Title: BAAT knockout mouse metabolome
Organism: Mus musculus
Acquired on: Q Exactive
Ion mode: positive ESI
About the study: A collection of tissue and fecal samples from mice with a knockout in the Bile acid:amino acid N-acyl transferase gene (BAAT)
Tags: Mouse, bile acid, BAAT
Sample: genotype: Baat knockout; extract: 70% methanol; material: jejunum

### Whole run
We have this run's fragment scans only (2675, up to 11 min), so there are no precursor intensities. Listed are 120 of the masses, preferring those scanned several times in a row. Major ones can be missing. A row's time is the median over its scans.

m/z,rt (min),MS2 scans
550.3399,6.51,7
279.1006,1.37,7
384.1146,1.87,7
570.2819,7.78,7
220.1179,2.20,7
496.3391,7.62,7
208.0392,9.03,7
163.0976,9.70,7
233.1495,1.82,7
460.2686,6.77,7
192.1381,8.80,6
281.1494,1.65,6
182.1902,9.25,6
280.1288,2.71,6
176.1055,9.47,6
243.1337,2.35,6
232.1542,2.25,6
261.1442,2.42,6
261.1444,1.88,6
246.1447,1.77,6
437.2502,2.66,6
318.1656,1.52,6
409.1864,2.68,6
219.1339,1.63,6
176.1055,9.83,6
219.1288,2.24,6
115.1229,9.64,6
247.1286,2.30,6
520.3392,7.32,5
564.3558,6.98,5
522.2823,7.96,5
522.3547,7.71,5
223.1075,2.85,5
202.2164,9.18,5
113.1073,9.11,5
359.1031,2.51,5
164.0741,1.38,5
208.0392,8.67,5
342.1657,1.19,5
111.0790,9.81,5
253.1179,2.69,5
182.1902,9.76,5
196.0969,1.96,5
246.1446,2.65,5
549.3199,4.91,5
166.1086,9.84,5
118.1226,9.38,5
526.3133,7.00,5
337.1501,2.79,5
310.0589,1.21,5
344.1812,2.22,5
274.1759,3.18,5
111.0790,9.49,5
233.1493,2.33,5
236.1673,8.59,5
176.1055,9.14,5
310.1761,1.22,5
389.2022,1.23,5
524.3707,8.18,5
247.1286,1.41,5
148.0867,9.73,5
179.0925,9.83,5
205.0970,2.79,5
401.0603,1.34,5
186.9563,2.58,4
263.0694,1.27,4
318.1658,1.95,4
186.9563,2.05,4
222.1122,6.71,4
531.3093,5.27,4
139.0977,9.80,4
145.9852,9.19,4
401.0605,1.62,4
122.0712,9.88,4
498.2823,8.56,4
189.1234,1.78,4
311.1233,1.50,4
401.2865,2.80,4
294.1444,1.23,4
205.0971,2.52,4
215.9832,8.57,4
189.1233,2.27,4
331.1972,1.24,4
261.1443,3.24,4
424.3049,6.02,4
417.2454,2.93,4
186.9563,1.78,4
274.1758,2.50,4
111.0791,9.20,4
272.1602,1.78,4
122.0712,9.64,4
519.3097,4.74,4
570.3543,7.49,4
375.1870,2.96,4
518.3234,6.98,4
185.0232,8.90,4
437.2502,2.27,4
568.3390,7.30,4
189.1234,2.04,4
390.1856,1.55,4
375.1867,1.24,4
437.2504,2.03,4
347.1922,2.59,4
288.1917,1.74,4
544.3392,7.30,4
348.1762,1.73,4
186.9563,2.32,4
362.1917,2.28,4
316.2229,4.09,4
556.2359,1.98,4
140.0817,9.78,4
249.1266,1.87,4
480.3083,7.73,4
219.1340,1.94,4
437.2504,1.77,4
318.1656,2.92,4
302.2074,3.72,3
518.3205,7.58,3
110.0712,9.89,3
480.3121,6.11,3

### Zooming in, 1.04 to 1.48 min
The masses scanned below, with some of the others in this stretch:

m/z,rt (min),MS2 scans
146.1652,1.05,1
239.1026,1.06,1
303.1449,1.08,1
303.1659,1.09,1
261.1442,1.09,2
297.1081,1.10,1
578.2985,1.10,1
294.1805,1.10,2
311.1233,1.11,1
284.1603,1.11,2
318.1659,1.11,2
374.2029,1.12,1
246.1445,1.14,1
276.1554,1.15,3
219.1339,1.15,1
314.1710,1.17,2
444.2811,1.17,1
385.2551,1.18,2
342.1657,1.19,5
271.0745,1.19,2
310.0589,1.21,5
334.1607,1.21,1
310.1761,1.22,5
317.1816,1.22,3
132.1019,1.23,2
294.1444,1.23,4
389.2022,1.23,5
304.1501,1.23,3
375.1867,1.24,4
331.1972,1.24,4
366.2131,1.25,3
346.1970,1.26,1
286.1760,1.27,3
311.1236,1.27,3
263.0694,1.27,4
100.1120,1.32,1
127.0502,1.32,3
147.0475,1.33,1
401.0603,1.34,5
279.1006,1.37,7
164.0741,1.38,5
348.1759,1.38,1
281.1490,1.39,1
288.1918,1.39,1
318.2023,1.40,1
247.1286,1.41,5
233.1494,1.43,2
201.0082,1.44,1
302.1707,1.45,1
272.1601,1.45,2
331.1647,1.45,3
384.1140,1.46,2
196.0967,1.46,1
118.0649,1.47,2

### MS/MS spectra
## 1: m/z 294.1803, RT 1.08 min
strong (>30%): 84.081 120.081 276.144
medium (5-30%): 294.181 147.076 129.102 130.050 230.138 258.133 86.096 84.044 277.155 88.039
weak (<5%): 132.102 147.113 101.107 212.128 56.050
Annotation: Likely formula C15H23N3O3 ([M+H]+, ion C15H24N3O3+). Likely class: Carboxylic acids and derivatives.
Fragment ions:
294.181 precursor
277.155 C15H21N2O3+
147.113 C6H15N2O2+
147.076 C5H11N2O3+
132.102 C6H14NO2+
130.050 C5H8NO3+
129.102 C6H13N2O+
120.081 C8H10N+
88.039 C3H6NO2+
86.096 C5H12N+
84.081 C5H10N+
84.044 C4H6NO+
Possible structures for C15H23N3O3 [M+H]+ (probability):
Lysylphenylalanine, NCCCCC(N)C(=O)NC(Cc1ccccc1)C(=O)O (0.47)
phenylalanyllysine, NCCCCC(NC(=O)C(N)Cc1ccccc1)C(=O)O (0.11)
not listed (0.42)

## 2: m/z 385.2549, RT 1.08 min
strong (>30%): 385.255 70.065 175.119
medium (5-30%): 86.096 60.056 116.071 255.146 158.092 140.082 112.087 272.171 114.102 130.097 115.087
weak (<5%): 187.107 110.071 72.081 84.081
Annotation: Likely formula C17H32N6O4 ([M+H]+, ion C17H33N6O4+). Likely class: Polypeptides.
Fragment ions:
385.255 precursor
272.171 C11H22N5O3+
255.146 C11H19N4O3+
187.107 C8H15N2O3+
175.119 C6H15N4O2+
158.092 C6H12N3O2+
140.082 C6H10N3O+
130.097 C5H12N3O+
116.071 C5H10NO2+
115.087 C5H11N2O+
114.102 C5H12N3+
112.087 C5H10N3+
110.071 C5H8N3+
86.096 C5H12N+
84.081 C5H10N+
72.081 C4H10N+
70.065 C4H8N+
Possible structures for C17H32N6O4 [M+H]+ (probability):
leucylprolylarginine, CC(C)CC(N)C(=O)N1CCCC1C(=O)NC(CCCN=C(N)N)C(=O)O (0.18)
Ile-Pro-Arg, CCC(C)C(N)C(=O)N1CCCC1C(=O)NC(CCCN=C(N)N)C(=O)O (0.12)
not listed (0.70)

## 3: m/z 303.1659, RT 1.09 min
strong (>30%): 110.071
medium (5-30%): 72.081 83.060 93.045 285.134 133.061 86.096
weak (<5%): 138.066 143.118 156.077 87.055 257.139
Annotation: Likely formula C12H22N4O5 ([M+H]+, ion C12H23N4O5+).
Fragment ions:
143.118 C7H15N2O+
138.066 C6H8N3O+
133.061 C4H9N2O3+
110.071 C5H8N3+
93.045 C5H5N2+
86.096 C5H12N+
83.060 C4H7N2+
72.081 C4H10N+

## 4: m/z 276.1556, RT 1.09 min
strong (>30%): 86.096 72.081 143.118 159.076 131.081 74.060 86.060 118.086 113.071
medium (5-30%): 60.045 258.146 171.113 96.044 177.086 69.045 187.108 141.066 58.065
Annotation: Likely formula C11H21N3O5 ([M+H]+, ion C11H22N3O5+).
Fragment ions:
187.108 C8H15N2O3+
177.086 C6H13N2O4+
171.113 C8H15N2O2+
159.076 C6H11N2O3+
143.118 C7H15N2O+
141.066 C6H9N2O2+
131.081 C5H11N2O2+
118.086 C5H12NO2+
113.071 C5H9N2O+
96.044 C5H6NO+
86.096 C5H12N+
86.060 C4H8NO+
74.060 C3H8NO+
72.081 C4H10N+
69.045 C3H5N2+
60.045 C2H6NO+
58.065 C3H8N+
Possible structures for C11H21N3O5 [M+H]+ (probability):
Gly-Thr-Val, CC(C)C(NC(=O)C(NC(=O)CN)C(C)O)C(=O)O (0.29)
Ser-Ala-Val, CC(NC(=O)C(N)CO)C(=O)NC(C(=O)O)C(C)C (0.13)
Ala-Ser-Val, CC(N)C(=O)NC(CO)C(=O)NC(C(=O)O)C(C)C (0.03)
not listed (0.55)

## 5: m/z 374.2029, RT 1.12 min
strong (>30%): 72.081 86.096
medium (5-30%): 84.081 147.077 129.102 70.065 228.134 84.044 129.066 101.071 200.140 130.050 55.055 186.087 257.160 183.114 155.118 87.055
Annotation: Ion formula probably C15H28N5O6+. Another ion of the same compound would help confirm this.
Fragment ions:
257.160 C11H21N4O3+
228.134 C10H18N3O3+
200.140 C9H18N3O2+
186.087 C7H12N3O3+
183.114 C9H15N2O2+
155.118 C8H15N2O+
147.077 C5H11N2O3+
130.050 C5H8NO3+
129.102 C6H13N2O+
129.066 C5H9N2O2+
101.071 C4H9N2O+
87.055 C3H7N2O+
86.096 C5H12N+
84.081 C5H10N+
84.044 C4H6NO+
72.081 C4H10N+
70.065 C4H8N+
55.055 C4H7+

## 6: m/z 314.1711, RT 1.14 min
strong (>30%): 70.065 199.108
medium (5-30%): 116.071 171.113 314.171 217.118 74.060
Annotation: [M+H]+ of C14H23N3O5; probably Thr-Pro-Pro, CC(O)C(N)C(=O)N1CCCC1C(=O)N1CCCC1C(=O)O or a near isomer.
Fragment ions:
314.171 precursor
217.118 C9H17N2O4+
199.108 C9H15N2O3+
171.113 C8H15N2O2+
116.071 C5H10NO2+
74.060 C3H8NO+
70.065 C4H8N+

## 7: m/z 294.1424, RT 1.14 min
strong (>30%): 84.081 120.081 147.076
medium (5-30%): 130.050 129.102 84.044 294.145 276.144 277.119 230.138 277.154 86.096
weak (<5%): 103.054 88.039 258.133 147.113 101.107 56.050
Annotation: By mass alone: 147.076 C5H11N2O3+, 130.050 C5H8NO3+, 129.102 C6H13N2O+, 120.081 C8H10N+, 86.096 C5H12N+, 84.081 C5H10N+, 84.044 C4H6NO+. Often a marker: 120.081 (phenylalanine immonium), 84.081 (lysine or pipecolate immonium); isomers are possible. Candidate ion formulas, none certain: C12H21N3NaO4+ 0.14. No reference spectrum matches.

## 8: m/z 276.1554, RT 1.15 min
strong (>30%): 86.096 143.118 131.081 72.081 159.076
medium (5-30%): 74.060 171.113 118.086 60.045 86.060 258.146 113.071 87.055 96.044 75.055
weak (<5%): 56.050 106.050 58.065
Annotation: Likely formula C11H21N3O5 ([M+H]+, ion C11H22N3O5+).
Fragment ions:
171.113 C8H15N2O2+
159.076 C6H11N2O3+
143.118 C7H15N2O+
131.081 C5H11N2O2+
118.086 C5H12NO2+
113.071 C5H9N2O+
106.050 C3H8NO3+
96.044 C5H6NO+
87.055 C3H7N2O+
86.096 C5H12N+
86.060 C4H8NO+
75.055 C2H7N2O+
74.060 C3H8NO+
72.081 C4H10N+
60.045 C2H6NO+
58.065 C3H8N+
56.050 C3H6N+
Possible structures for C11H21N3O5 [M+H]+ (probability):
Gly-Thr-Val, CC(C)C(NC(=O)C(NC(=O)CN)C(C)O)C(=O)O (0.29)
Ser-Ala-Val, CC(NC(=O)C(N)CO)C(=O)NC(C(=O)O)C(C)C (0.13)
Ala-Ser-Val, CC(N)C(=O)NC(CO)C(=O)NC(C(=O)O)C(C)C (0.03)
not listed (0.55)

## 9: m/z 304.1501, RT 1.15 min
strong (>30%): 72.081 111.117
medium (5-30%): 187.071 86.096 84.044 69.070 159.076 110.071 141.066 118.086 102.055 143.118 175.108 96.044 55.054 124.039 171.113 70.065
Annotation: Likely formula C12H21N3O6 ([M+H]+, ion C12H22N3O6+).
Fragment ions:
187.071 C7H11N2O4+
175.108 C7H15N2O3+
171.113 C8H15N2O2+
159.076 C6H11N2O3+
143.118 C7H15N2O+
141.066 C6H9N2O2+
124.039 C6H6NO2+
118.086 C5H12NO2+
111.117 C8H15+
110.071 C5H8N3+
102.055 C4H8NO2+
96.044 C5H6NO+
86.096 C5H12N+
84.044 C4H6NO+
72.081 C4H10N+
70.065 C4H8N+
69.070 C5H9+
55.054 C4H7+
Possible structures for C12H21N3O6 [M+H]+ (probability):
Val-Ala-Asp, CC(NC(=O)C(N)C(C)C)C(=O)NC(CC(=O)O)C(=O)O (0.10)
Gly-Ile-Asp, CCC(C)C(NC(=O)CN)C(=O)NC(CC(=O)O)C(=O)O (0.04)
not listed (0.86)

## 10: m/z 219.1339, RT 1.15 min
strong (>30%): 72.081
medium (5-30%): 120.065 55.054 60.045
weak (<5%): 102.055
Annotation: Likely formula C9H18N2O4 ([M+H]+, ion C9H19N2O4+). Likely class: Carboxylic acids and derivatives.
Fragment ions:
120.065 C4H10NO3+
72.081 C4H10N+
60.045 C2H6NO+
55.054 C4H7+
Possible structures for C9H18N2O4 [M+H]+ (probability):
valylthreonine, CC(C)C(N)C(=O)NC(C(=O)O)C(C)O (0.08)
CC(C)C(N)C(=O)NC(CCO)C(=O)O (in silico) (0.06)
COC(=O)C(CO)NC(=O)C(N)C(C)C (0.04)
not listed (0.82)

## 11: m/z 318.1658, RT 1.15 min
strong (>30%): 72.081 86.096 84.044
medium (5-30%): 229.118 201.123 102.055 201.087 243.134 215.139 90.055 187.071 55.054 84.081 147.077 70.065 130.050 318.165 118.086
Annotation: Likely formula C13H23N3O6 ([M+H]+, ion C13H24N3O6+).
Fragment ions:
318.165 precursor
243.134 C11H19N2O4+
229.118 C10H17N2O4+
215.139 C10H19N2O3+
201.123 C9H17N2O3+
201.087 C8H13N2O4+
187.071 C7H11N2O4+
147.077 C5H11N2O3+
130.050 C5H8NO3+
118.086 C5H12NO2+
102.055 C4H8NO2+
90.055 C3H8NO2+
86.096 C5H12N+
84.081 C5H10N+
84.044 C4H6NO+
72.081 C4H10N+
70.065 C4H8N+
55.054 C4H7+

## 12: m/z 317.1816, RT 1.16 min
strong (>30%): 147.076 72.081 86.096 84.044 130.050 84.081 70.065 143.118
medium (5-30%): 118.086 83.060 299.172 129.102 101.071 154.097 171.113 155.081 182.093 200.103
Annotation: Likely formula C13H24N4O5 ([M+H]+, ion C13H25N4O5+).
Fragment ions:
299.172 C13H23N4O4+
200.103 C8H14N3O3+
182.093 C8H12N3O2+
171.113 C8H15N2O2+
155.081 C7H11N2O2+
154.097 C7H12N3O+
147.076 C5H11N2O3+
143.118 C7H15N2O+
130.050 C5H8NO3+
129.102 C6H13N2O+
118.086 C5H12NO2+
101.071 C4H9N2O+
86.096 C5H12N+
84.081 C5H10N+
84.044 C4H6NO+
83.060 C4H7N2+
72.081 C4H10N+
70.065 C4H8N+
Possible structures for C13H24N4O5 [M+H]+ (probability):
Gly-Ile-Gln, CCC(C)C(NC(=O)CN)C(=O)NC(CCC(N)=O)C(=O)O (0.09)
Gly-Leu-Gln, CC(C)CC(NC(=O)CN)C(=O)NC(CCC(N)=O)C(=O)O (0.05)
Leu-Ala-Asn, CC(C)CC(N)C(=O)NC(C)C(=O)NC(CC(N)=O)C(=O)O (0.04)
not listed (0.82)

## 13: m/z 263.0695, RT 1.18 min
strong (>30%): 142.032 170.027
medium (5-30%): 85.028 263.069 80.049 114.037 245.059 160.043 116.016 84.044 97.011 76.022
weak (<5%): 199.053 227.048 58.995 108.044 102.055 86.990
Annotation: Ion formula C9H15N2O5S+; adduct and structure open. Likely class: Carboxylic acids and derivatives.
Fragment ions:
263.069 precursor
245.059 C9H13N2O4S+
227.048 C9H11N2O3S+
199.053 C8H11N2O2S+
170.027 C7H8NO2S+
160.043 C6H10NO2S+
142.032 C6H8NOS+
116.016 C4H6NOS+
114.037 C5H8NS+
97.011 C5H5S+
85.028 C4H5O2+
84.044 C4H6NO+
80.049 C5H6N+
76.022 C2H6NS+
58.995 C2H3S+
Possible structures for C9H16N2O6S [M+H-H2O]+ (probability):
O=C(O)CCC(O)NC(CS)C(=O)NCC(=O)O (in silico) (0.16)
not listed (0.84)

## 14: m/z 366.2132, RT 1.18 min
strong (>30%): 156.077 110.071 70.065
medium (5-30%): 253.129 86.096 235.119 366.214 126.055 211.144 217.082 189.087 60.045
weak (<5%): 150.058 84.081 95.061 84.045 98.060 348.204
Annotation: Likely formula C17H27N5O4 ([M+H]+, ion C17H28N5O4+).
Fragment ions:
366.214 precursor
253.129 C11H17N4O3+
235.119 C11H15N4O2+
211.144 C11H19N2O2+
189.087 C7H13N2O4+
156.077 C6H10N3O2+
126.055 C6H8NO2+
110.071 C5H8N3+
95.061 C5H7N2+
86.096 C5H12N+
84.081 C5H10N+
70.065 C4H8N+
60.045 C2H6NO+
Possible structures for C17H27N5O4 [M+H]+ (probability):
CC(C)CC(N)C(=O)N1CCCC1C(=O)NC(Cc1cnc[nH]1)C(=O)O (0.49)
CCC(C)C(N)C(=O)N1CCCC1C(=O)NC(Cc1cnc[nH]1)C(=O)O (0.06)
not listed (0.45)

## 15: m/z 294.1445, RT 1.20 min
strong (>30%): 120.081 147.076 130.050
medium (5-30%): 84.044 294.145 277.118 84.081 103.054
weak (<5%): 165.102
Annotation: [M+H]+ of C14H19N3O4. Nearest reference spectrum Phe-Gln, NC(=O)CCC(NC(=O)C(N)Cc1ccccc1)C(=O)O; the fit is partial, so an isomer is as likely. Class: Organic acids and derivatives / Carboxylic acids and derivatives.
Fragment ions:
294.145 precursor
277.118 C14H17N2O4+
165.102 C9H13N2O+
147.076 C5H11N2O3+
130.050 C5H8NO3+
120.081 C8H10N+
84.081 C5H10N+
84.044 C4H6NO+

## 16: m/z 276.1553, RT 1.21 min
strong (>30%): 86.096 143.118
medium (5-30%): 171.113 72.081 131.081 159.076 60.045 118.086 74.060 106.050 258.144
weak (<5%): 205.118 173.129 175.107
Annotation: Likely formula C11H21N3O5 ([M+H]+, ion C11H22N3O5+). Likely class: Polypeptides.
Fragment ions:
258.144 C11H20N3O4+
171.113 C8H15N2O2+
159.076 C6H11N2O3+
143.118 C7H15N2O+
131.081 C5H11N2O2+
118.086 C5H12NO2+
106.050 C3H8NO3+
86.096 C5H12N+
74.060 C3H8NO+
72.081 C4H10N+
60.045 C2H6NO+
Possible structures for C11H21N3O5 [M+H]+ (probability):
Gly-Leu-Ser, CC(C)CC(NC(=O)CN)C(=O)NC(CO)C(=O)O (0.15)
not listed (0.85)

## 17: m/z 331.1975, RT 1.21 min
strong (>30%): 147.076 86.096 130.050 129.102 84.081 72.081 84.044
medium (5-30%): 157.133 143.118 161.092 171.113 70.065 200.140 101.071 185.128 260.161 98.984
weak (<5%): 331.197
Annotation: Appears at about the same time as scan 6, and together they fit one molecule, C14H23N3O5, as [M+H]+ there and [M+NH4]+ here. That would make the ion C14H27N4O5+.
Fragment ions:
331.197 precursor
260.161 C11H22N3O4+
200.140 C9H18N3O2+
185.128 C9H17N2O2+
171.113 C8H15N2O2+
161.092 C6H13N2O3+
157.133 C8H17N2O+
147.076 C5H11N2O3+
143.118 C7H15N2O+
130.050 C5H8NO3+
129.102 C6H13N2O+
101.071 C4H9N2O+
86.096 C5H12N+
84.081 C5H10N+
84.044 C4H6NO+
72.081 C4H10N+
70.065 C4H8N+
Possible structures for C14H26N4O5 [M+H]+ (probability):
Ala-Leu-Gln, CC(C)CC(NC(=O)C(C)N)C(=O)NC(CCC(N)=O)C(=O)O (0.10)
Ile-Ala-Gln, CCC(C)C(N)C(=O)NC(C)C(=O)NC(CCC(N)=O)C(=O)O (0.06)
Leu-Ala-Gln, CC(C)CC(N)C(=O)NC(C)C(=O)NC(CCC(N)=O)C(=O)O (0.05)
Ala-Ile-Gln, CCC(C)C(NC(=O)C(C)N)C(=O)NC(CCC(N)=O)C(=O)O (0.05)
not listed (0.74)

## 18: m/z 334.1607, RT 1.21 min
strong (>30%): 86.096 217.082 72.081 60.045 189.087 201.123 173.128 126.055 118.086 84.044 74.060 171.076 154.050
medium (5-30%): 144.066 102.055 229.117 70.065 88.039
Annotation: Likely formula C13H23N3O7 ([M+H]+, ion C13H24N3O7+).
Fragment ions:
229.117 C10H17N2O4+
217.082 C8H13N2O5+
201.123 C9H17N2O3+
189.087 C7H13N2O4+
173.128 C8H17N2O2+
171.076 C7H11N2O3+
154.050 C7H8NO3+
144.066 C6H10NO3+
126.055 C6H8NO2+
118.086 C5H12NO2+
102.055 C4H8NO2+
88.039 C3H6NO2+
86.096 C5H12N+
84.044 C4H6NO+
74.060 C3H8NO+
72.081 C4H10N+
70.065 C4H8N+
60.045 C2H6NO+
Possible structures for C13H23N3O7 [M+H]+ (probability):
Ser-Glu-Val, CC(C)C(NC(=O)C(CCC(=O)O)NC(=O)C(N)CO)C(=O)O (0.11)
Glu-Val-Ser, CC(C)C(NC(=O)C(N)CCC(=O)O)C(=O)NC(CO)C(=O)O (0.03)
not listed (0.86)

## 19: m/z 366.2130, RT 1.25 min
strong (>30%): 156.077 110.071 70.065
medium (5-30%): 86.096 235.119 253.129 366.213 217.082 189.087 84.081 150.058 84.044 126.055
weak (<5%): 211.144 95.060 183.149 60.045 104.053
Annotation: Likely formula C17H27N5O4 ([M+H]+, ion C17H28N5O4+).
Fragment ions:
366.213 precursor
253.129 C11H17N4O3+
235.119 C11H15N4O2+
211.144 C11H19N2O2+
189.087 C7H13N2O4+
183.149 C10H19N2O+
156.077 C6H10N3O2+
126.055 C6H8NO2+
110.071 C5H8N3+
95.060 C5H7N2+
86.096 C5H12N+
84.081 C5H10N+
84.044 C4H6NO+
70.065 C4H8N+
60.045 C2H6NO+
Possible structures for C17H27N5O4 [M+H]+ (probability):
CC(C)CC(N)C(=O)N1CCCC1C(=O)NC(Cc1cnc[nH]1)C(=O)O (0.49)
CCC(C)C(N)C(=O)N1CCCC1C(=O)NC(Cc1cnc[nH]1)C(=O)O (0.06)
not listed (0.45)

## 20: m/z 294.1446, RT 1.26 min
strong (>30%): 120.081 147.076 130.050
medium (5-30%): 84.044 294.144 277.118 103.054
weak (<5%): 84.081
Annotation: [M+H]+ of C14H19N3O4. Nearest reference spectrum Phe-Gln, NC(=O)CCC(NC(=O)C(N)Cc1ccccc1)C(=O)O; the fit is partial, so an isomer is as likely.
Fragment ions:
294.144 precursor
277.118 C14H17N2O4+
147.076 C5H11N2O3+
130.050 C5H8NO3+
120.081 C8H10N+
84.081 C5H10N+
84.044 C4H6NO+

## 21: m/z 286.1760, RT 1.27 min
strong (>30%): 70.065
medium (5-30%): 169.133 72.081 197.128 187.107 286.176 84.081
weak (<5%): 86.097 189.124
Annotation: Likely formula C13H23N3O4 ([M+H]+, ion C13H24N3O4+).
Fragment ions:
286.176 precursor
197.128 C10H17N2O2+
187.107 C8H15N2O3+
169.133 C9H17N2O+
84.081 C5H10N+
72.081 C4H10N+
70.065 C4H8N+

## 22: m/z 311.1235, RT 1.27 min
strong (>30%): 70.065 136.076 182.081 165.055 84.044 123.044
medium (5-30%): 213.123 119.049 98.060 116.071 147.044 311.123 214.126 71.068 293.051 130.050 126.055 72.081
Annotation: C14H18N2O6, seen as [M+H]+; assigned to Glutamyltyrosine, NC(CCC(=O)NC(Cc1ccc(O)cc1)C(=O)O)C(=O)O. Likely class: Carboxylic acids and derivatives.
Fragment ions:
311.123 precursor
213.123 C10H17N2O3+
182.081 C9H12NO3+ (piece *NC(Cc1ccc(O)cc1)C(=O)O)
165.055 C9H9O3+ (piece *C(Cc1ccc(O)cc1)C(=O)O)
147.044 C9H7O2+
136.076 C8H10NO+ tyrosine immonium
130.050 C5H8NO3+ (piece *C(=O)CCC(N)C(=O)O)
126.055 C6H8NO2+
123.044 C7H7O2+
119.049 C8H7O+
116.071 C5H10NO2+
98.060 C5H8NO+
84.044 C4H6NO+
72.081 C4H10N+
70.065 C4H8N+
Possible structures for C14H18N2O6 [M+H]+ (probability):
Glutamyltyrosine, NC(CCC(=O)NC(Cc1ccc(O)cc1)C(=O)O)C(=O)O (0.95)
not listed (0.05)

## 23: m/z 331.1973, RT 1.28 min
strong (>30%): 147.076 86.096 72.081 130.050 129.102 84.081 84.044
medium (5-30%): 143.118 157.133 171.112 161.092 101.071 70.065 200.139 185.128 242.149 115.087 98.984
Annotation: Elutes with scan 6, and the two masses fit one molecule, C14H23N3O5, as [M+H]+ there and [M+NH4]+ here. The ion is then C14H27N4O5+.
Fragment ions:
242.149 C11H20N3O3+
200.139 C9H18N3O2+
185.128 C9H17N2O2+
171.112 C8H15N2O2+
161.092 C6H13N2O3+
157.133 C8H17N2O+
147.076 C5H11N2O3+
143.118 C7H15N2O+
130.050 C5H8NO3+
129.102 C6H13N2O+
115.087 C5H11N2O+
101.071 C4H9N2O+
86.096 C5H12N+
84.081 C5H10N+
84.044 C4H6NO+
72.081 C4H10N+
70.065 C4H8N+
Possible structures for C14H26N4O5 [M+H]+ (probability):
Ala-Leu-Gln, CC(C)CC(NC(=O)C(C)N)C(=O)NC(CCC(N)=O)C(=O)O (0.10)
Ile-Ala-Gln, CCC(C)C(N)C(=O)NC(C)C(=O)NC(CCC(N)=O)C(=O)O (0.06)
Leu-Ala-Gln, CC(C)CC(N)C(=O)NC(C)C(=O)NC(CCC(N)=O)C(=O)O (0.05)
Ala-Ile-Gln, CCC(C)C(NC(=O)C(C)N)C(=O)NC(CCC(N)=O)C(=O)O (0.05)
not listed (0.74)

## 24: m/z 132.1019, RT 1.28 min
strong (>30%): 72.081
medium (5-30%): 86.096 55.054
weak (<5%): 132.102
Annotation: Likely formula C6H13NO2 ([M+H]+, ion C6H14NO2+). Likely class: Carboxylic acids and derivatives.
Fragment ions:
132.102 precursor
86.096 C5H12N+
72.081 C4H10N+
55.054 C4H7+
Possible structures for C6H13NO2 [M+H]+ (probability):
Valine methyl ester, COC(=O)C(N)C(C)C (0.46)
beta-Homovaline, CC(C)C(N)CC(=O)O (0.04)
not listed (0.50)

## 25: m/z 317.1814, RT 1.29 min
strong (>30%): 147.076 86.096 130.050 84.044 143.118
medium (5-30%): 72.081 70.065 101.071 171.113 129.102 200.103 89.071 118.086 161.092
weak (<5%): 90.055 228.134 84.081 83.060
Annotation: Likely formula C13H24N4O5 ([M+H]+, ion C13H25N4O5+).
Fragment ions:
228.134 C10H18N3O3+
200.103 C8H14N3O3+
171.113 C8H15N2O2+
161.092 C6H13N2O3+
147.076 C5H11N2O3+
143.118 C7H15N2O+
130.050 C5H8NO3+
129.102 C6H13N2O+
118.086 C5H12NO2+
101.071 C4H9N2O+
90.055 C3H8NO2+
89.071 C3H9N2O+
86.096 C5H12N+
84.081 C5H10N+
84.044 C4H6NO+
83.060 C4H7N2+
72.081 C4H10N+
70.065 C4H8N+
Possible structures for C13H24N4O5 [M+H]+ (probability):
Gly-Leu-Gln, CC(C)CC(NC(=O)CN)C(=O)NC(CCC(N)=O)C(=O)O (0.17)
Gly-Ile-Gln, CCC(C)C(NC(=O)CN)C(=O)NC(CCC(N)=O)C(=O)O (0.12)
not listed (0.71)

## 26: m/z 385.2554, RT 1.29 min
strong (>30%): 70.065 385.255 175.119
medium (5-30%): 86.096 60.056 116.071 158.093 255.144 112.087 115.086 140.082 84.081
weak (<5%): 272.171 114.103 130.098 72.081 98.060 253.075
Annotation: Likely formula C17H32N6O4 ([M+H]+, ion C17H33N6O4+). Likely class: Polypeptides.
Fragment ions:
385.255 precursor
272.171 C11H22N5O3+
255.144 C11H19N4O3+
175.119 C6H15N4O2+
158.093 C6H12N3O2+
140.082 C6H10N3O+
130.098 C5H12N3O+
116.071 C5H10NO2+
115.086 C5H11N2O+
114.103 C5H12N3+
112.087 C5H10N3+
98.060 C5H8NO+
86.096 C5H12N+
84.081 C5H10N+
72.081 C4H10N+
70.065 C4H8N+
Possible structures for C17H32N6O4 [M+H]+ (probability):
leucylprolylarginine, CC(C)CC(N)C(=O)N1CCCC1C(=O)NC(CCCN=C(N)N)C(=O)O (0.18)
Ile-Pro-Arg, CCC(C)C(N)C(=O)N1CCCC1C(=O)NC(CCCN=C(N)N)C(=O)O (0.12)
not listed (0.70)

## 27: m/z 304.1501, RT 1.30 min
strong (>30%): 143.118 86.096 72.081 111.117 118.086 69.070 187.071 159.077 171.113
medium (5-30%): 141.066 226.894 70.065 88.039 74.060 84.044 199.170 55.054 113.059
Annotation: Likely formula C12H21N3O6 ([M+H]+, ion C12H22N3O6+).
Fragment ions:
187.071 C7H11N2O4+
171.113 C8H15N2O2+
159.077 C6H11N2O3+
143.118 C7H15N2O+
141.066 C6H9N2O2+
118.086 C5H12NO2+
113.059 C6H9O2+
111.117 C8H15+
88.039 C3H6NO2+
86.096 C5H12N+
84.044 C4H6NO+
74.060 C3H8NO+
72.081 C4H10N+
70.065 C4H8N+
69.070 C5H9+
55.054 C4H7+

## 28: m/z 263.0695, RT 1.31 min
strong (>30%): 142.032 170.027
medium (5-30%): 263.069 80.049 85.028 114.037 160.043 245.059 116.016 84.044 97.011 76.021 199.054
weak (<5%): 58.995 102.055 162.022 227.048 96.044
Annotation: Ion formula C9H15N2O5S+; adduct and structure open. Likely class: Carboxylic acids and derivatives.
Fragment ions:
263.069 precursor
245.059 C9H13N2O4S+
199.054 C8H11N2O2S+
170.027 C7H8NO2S+
160.043 C6H10NO2S+
142.032 C6H8NOS+
116.016 C4H6NOS+
114.037 C5H8NS+
102.055 C4H8NO2+
97.011 C5H5S+
85.028 C4H5O2+
84.044 C4H6NO+
80.049 C5H6N+
76.021 C2H6NS+
58.995 C2H3S+
Possible structures for C9H16N2O6S [M+H-H2O]+ (probability):
O=C(O)CCC(O)NC(CS)C(=O)NCC(=O)O (in silico) (0.16)
not listed (0.84)

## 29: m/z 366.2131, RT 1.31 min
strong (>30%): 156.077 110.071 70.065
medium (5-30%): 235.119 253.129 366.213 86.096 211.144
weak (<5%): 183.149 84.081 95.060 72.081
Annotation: Likely formula C17H27N5O4 ([M+H]+, ion C17H28N5O4+).
Fragment ions:
366.213 precursor
253.129 C11H17N4O3+
235.119 C11H15N4O2+
211.144 C11H19N2O2+
183.149 C10H19N2O+
156.077 C6H10N3O2+
110.071 C5H8N3+
86.096 C5H12N+
70.065 C4H8N+
Possible structures for C17H27N5O4 [M+H]+ (probability):
CC(C)CC(N)C(=O)N1CCCC1C(=O)NC(Cc1cnc[nH]1)C(=O)O (0.49)
CCC(C)C(N)C(=O)N1CCCC1C(=O)NC(Cc1cnc[nH]1)C(=O)O (0.06)
not listed (0.45)

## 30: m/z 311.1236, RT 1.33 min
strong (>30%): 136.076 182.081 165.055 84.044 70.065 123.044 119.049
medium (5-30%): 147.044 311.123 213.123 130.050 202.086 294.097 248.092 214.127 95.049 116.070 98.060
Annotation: [M+H]+ of C14H18N2O6. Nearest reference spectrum Glutamyltyrosine, NC(CCC(=O)NC(Cc1ccc(O)cc1)C(=O)O)C(=O)O; the fit is partial, so an isomer is as likely.
Fragment ions:
311.123 precursor
294.097 C14H16NO6+
248.092 C13H14NO4+
202.086 C12H12NO2+
182.081 C9H12NO3+
165.055 C9H9O3+
147.044 C9H7O2+
136.076 C8H10NO+
130.050 C5H8NO3+
123.044 C7H7O2+
119.049 C8H7O+
84.044 C4H6NO+

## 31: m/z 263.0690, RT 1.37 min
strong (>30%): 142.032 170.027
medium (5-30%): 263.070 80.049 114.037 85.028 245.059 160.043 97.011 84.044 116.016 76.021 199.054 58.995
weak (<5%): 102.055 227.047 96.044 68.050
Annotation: Ion formula C9H15N2O5S+; adduct and structure open. Likely class: Carboxylic acids and derivatives.
Fragment ions:
263.070 precursor
245.059 C9H13N2O4S+
227.047 C9H11N2O3S+
199.054 C8H11N2O2S+
170.027 C7H8NO2S+
160.043 C6H10NO2S+
142.032 C6H8NOS+
116.016 C4H6NOS+
114.037 C5H8NS+
102.055 C4H8NO2+
97.011 C5H5S+
96.044 C5H6NO+
85.028 C4H5O2+
84.044 C4H6NO+
80.049 C5H6N+
76.021 C2H6NS+
58.995 C2H3S+
Possible structures for C9H16N2O6S [M+H-H2O]+ (probability):
O=C(O)CCC(O)NC(CS)C(=O)NCC(=O)O (in silico) (0.16)
not listed (0.84)

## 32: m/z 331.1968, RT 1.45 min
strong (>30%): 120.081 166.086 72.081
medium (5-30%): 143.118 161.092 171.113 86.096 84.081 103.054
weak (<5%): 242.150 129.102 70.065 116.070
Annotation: This mass peaks at the same time as that of scan 6, and together they fit one molecule, C14H23N3O5, as [M+H]+ there and [M+NH4]+ here. So this ion is probably C14H27N4O5+.
Fragment ions:
242.150 C11H20N3O3+
171.113 C8H15N2O2+
166.086 C9H12NO2+
161.092 C6H13N2O3+
143.118 C7H15N2O+
120.081 C8H10N+
103.054 C8H7+
86.096 C5H12N+
84.081 C5H10N+
72.081 C4H10N+

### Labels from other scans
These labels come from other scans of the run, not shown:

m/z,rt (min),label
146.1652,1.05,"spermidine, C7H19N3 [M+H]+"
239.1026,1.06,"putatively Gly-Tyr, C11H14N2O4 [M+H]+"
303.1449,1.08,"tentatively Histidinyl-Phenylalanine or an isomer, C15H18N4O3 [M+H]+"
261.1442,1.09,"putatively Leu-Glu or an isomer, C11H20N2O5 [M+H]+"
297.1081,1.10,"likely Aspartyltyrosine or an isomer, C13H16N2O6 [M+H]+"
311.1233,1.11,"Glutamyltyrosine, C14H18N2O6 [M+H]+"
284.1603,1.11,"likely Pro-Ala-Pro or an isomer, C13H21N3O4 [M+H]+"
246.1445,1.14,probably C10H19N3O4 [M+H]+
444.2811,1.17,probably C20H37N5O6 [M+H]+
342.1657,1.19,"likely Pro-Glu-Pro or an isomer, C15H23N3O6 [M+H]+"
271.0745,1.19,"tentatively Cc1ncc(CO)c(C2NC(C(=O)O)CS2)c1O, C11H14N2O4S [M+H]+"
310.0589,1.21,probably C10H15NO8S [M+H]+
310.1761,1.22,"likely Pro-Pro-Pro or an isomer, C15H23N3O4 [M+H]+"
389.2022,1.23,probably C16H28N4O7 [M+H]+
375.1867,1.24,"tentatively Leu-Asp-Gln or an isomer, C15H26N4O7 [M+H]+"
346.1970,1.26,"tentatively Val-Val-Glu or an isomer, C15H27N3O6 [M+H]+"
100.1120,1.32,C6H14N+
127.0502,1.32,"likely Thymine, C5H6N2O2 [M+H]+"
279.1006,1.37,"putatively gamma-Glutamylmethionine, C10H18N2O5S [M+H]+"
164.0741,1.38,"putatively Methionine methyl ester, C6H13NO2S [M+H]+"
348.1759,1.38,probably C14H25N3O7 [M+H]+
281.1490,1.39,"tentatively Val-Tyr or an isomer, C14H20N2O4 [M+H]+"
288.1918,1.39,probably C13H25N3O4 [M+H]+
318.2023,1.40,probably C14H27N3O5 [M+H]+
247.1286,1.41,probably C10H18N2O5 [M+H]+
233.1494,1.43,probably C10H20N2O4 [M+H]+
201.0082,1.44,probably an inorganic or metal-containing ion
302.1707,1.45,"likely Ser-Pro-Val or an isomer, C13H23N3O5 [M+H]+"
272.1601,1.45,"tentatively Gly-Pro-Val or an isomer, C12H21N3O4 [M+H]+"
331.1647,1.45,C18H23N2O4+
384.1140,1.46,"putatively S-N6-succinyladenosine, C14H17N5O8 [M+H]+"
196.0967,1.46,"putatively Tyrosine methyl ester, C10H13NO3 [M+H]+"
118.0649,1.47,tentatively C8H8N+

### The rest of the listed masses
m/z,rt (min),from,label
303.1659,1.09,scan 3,probably C12H22N4O5 [M+H]+
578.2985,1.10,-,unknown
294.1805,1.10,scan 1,probably C15H23N3O3 [M+H]+
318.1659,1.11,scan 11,probably C13H23N3O6 [M+H]+
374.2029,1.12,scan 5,tentatively C15H28N5O6+
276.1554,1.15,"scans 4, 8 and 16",probably C11H21N3O5 [M+H]+
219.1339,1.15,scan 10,probably C9H18N2O4 [M+H]+
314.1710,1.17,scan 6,"likely Thr-Pro-Pro or an isomer, C14H23N3O5 [M+H]+"
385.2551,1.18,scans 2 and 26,probably C17H32N6O4 [M+H]+
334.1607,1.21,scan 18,probably C13H23N3O7 [M+H]+
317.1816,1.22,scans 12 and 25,probably C13H24N4O5 [M+H]+
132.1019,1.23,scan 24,probably C6H13NO2 [M+H]+
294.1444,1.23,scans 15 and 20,"tentatively Phe-Gln or an isomer, C14H19N3O4 [M+H]+"
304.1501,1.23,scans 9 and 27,probably C12H21N3O6 [M+H]+
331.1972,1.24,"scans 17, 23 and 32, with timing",probably [M+NH4]+ of the molecule that gives 314.1710 (likely Thr-Pro-Pro or an isomer)
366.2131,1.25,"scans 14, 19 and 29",probably C17H27N5O4 [M+H]+
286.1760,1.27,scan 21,probably C13H23N3O4 [M+H]+
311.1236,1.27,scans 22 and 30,"Glutamyltyrosine, C14H18N2O6 [M+H]+"
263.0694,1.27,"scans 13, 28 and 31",C9H15N2O5S+
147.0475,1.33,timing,probably [M+H-NH3]+ of the molecule that gives 164.0741 (putatively Methionine methyl ester)
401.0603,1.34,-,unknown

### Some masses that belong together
- At 1.17 min, 2 masses probably come from one molecule, likely Thr-Pro-Pro or an isomer (C14H23N3O5): 314.1710 [M+H]+ and 331.1972 [M+NH4]+.
- At 1.38 min, 2 masses probably come from one molecule, putatively Methionine methyl ester (C6H13NO2S): 164.0741 [M+H]+ and 147.0475 [M+H-NH3]+.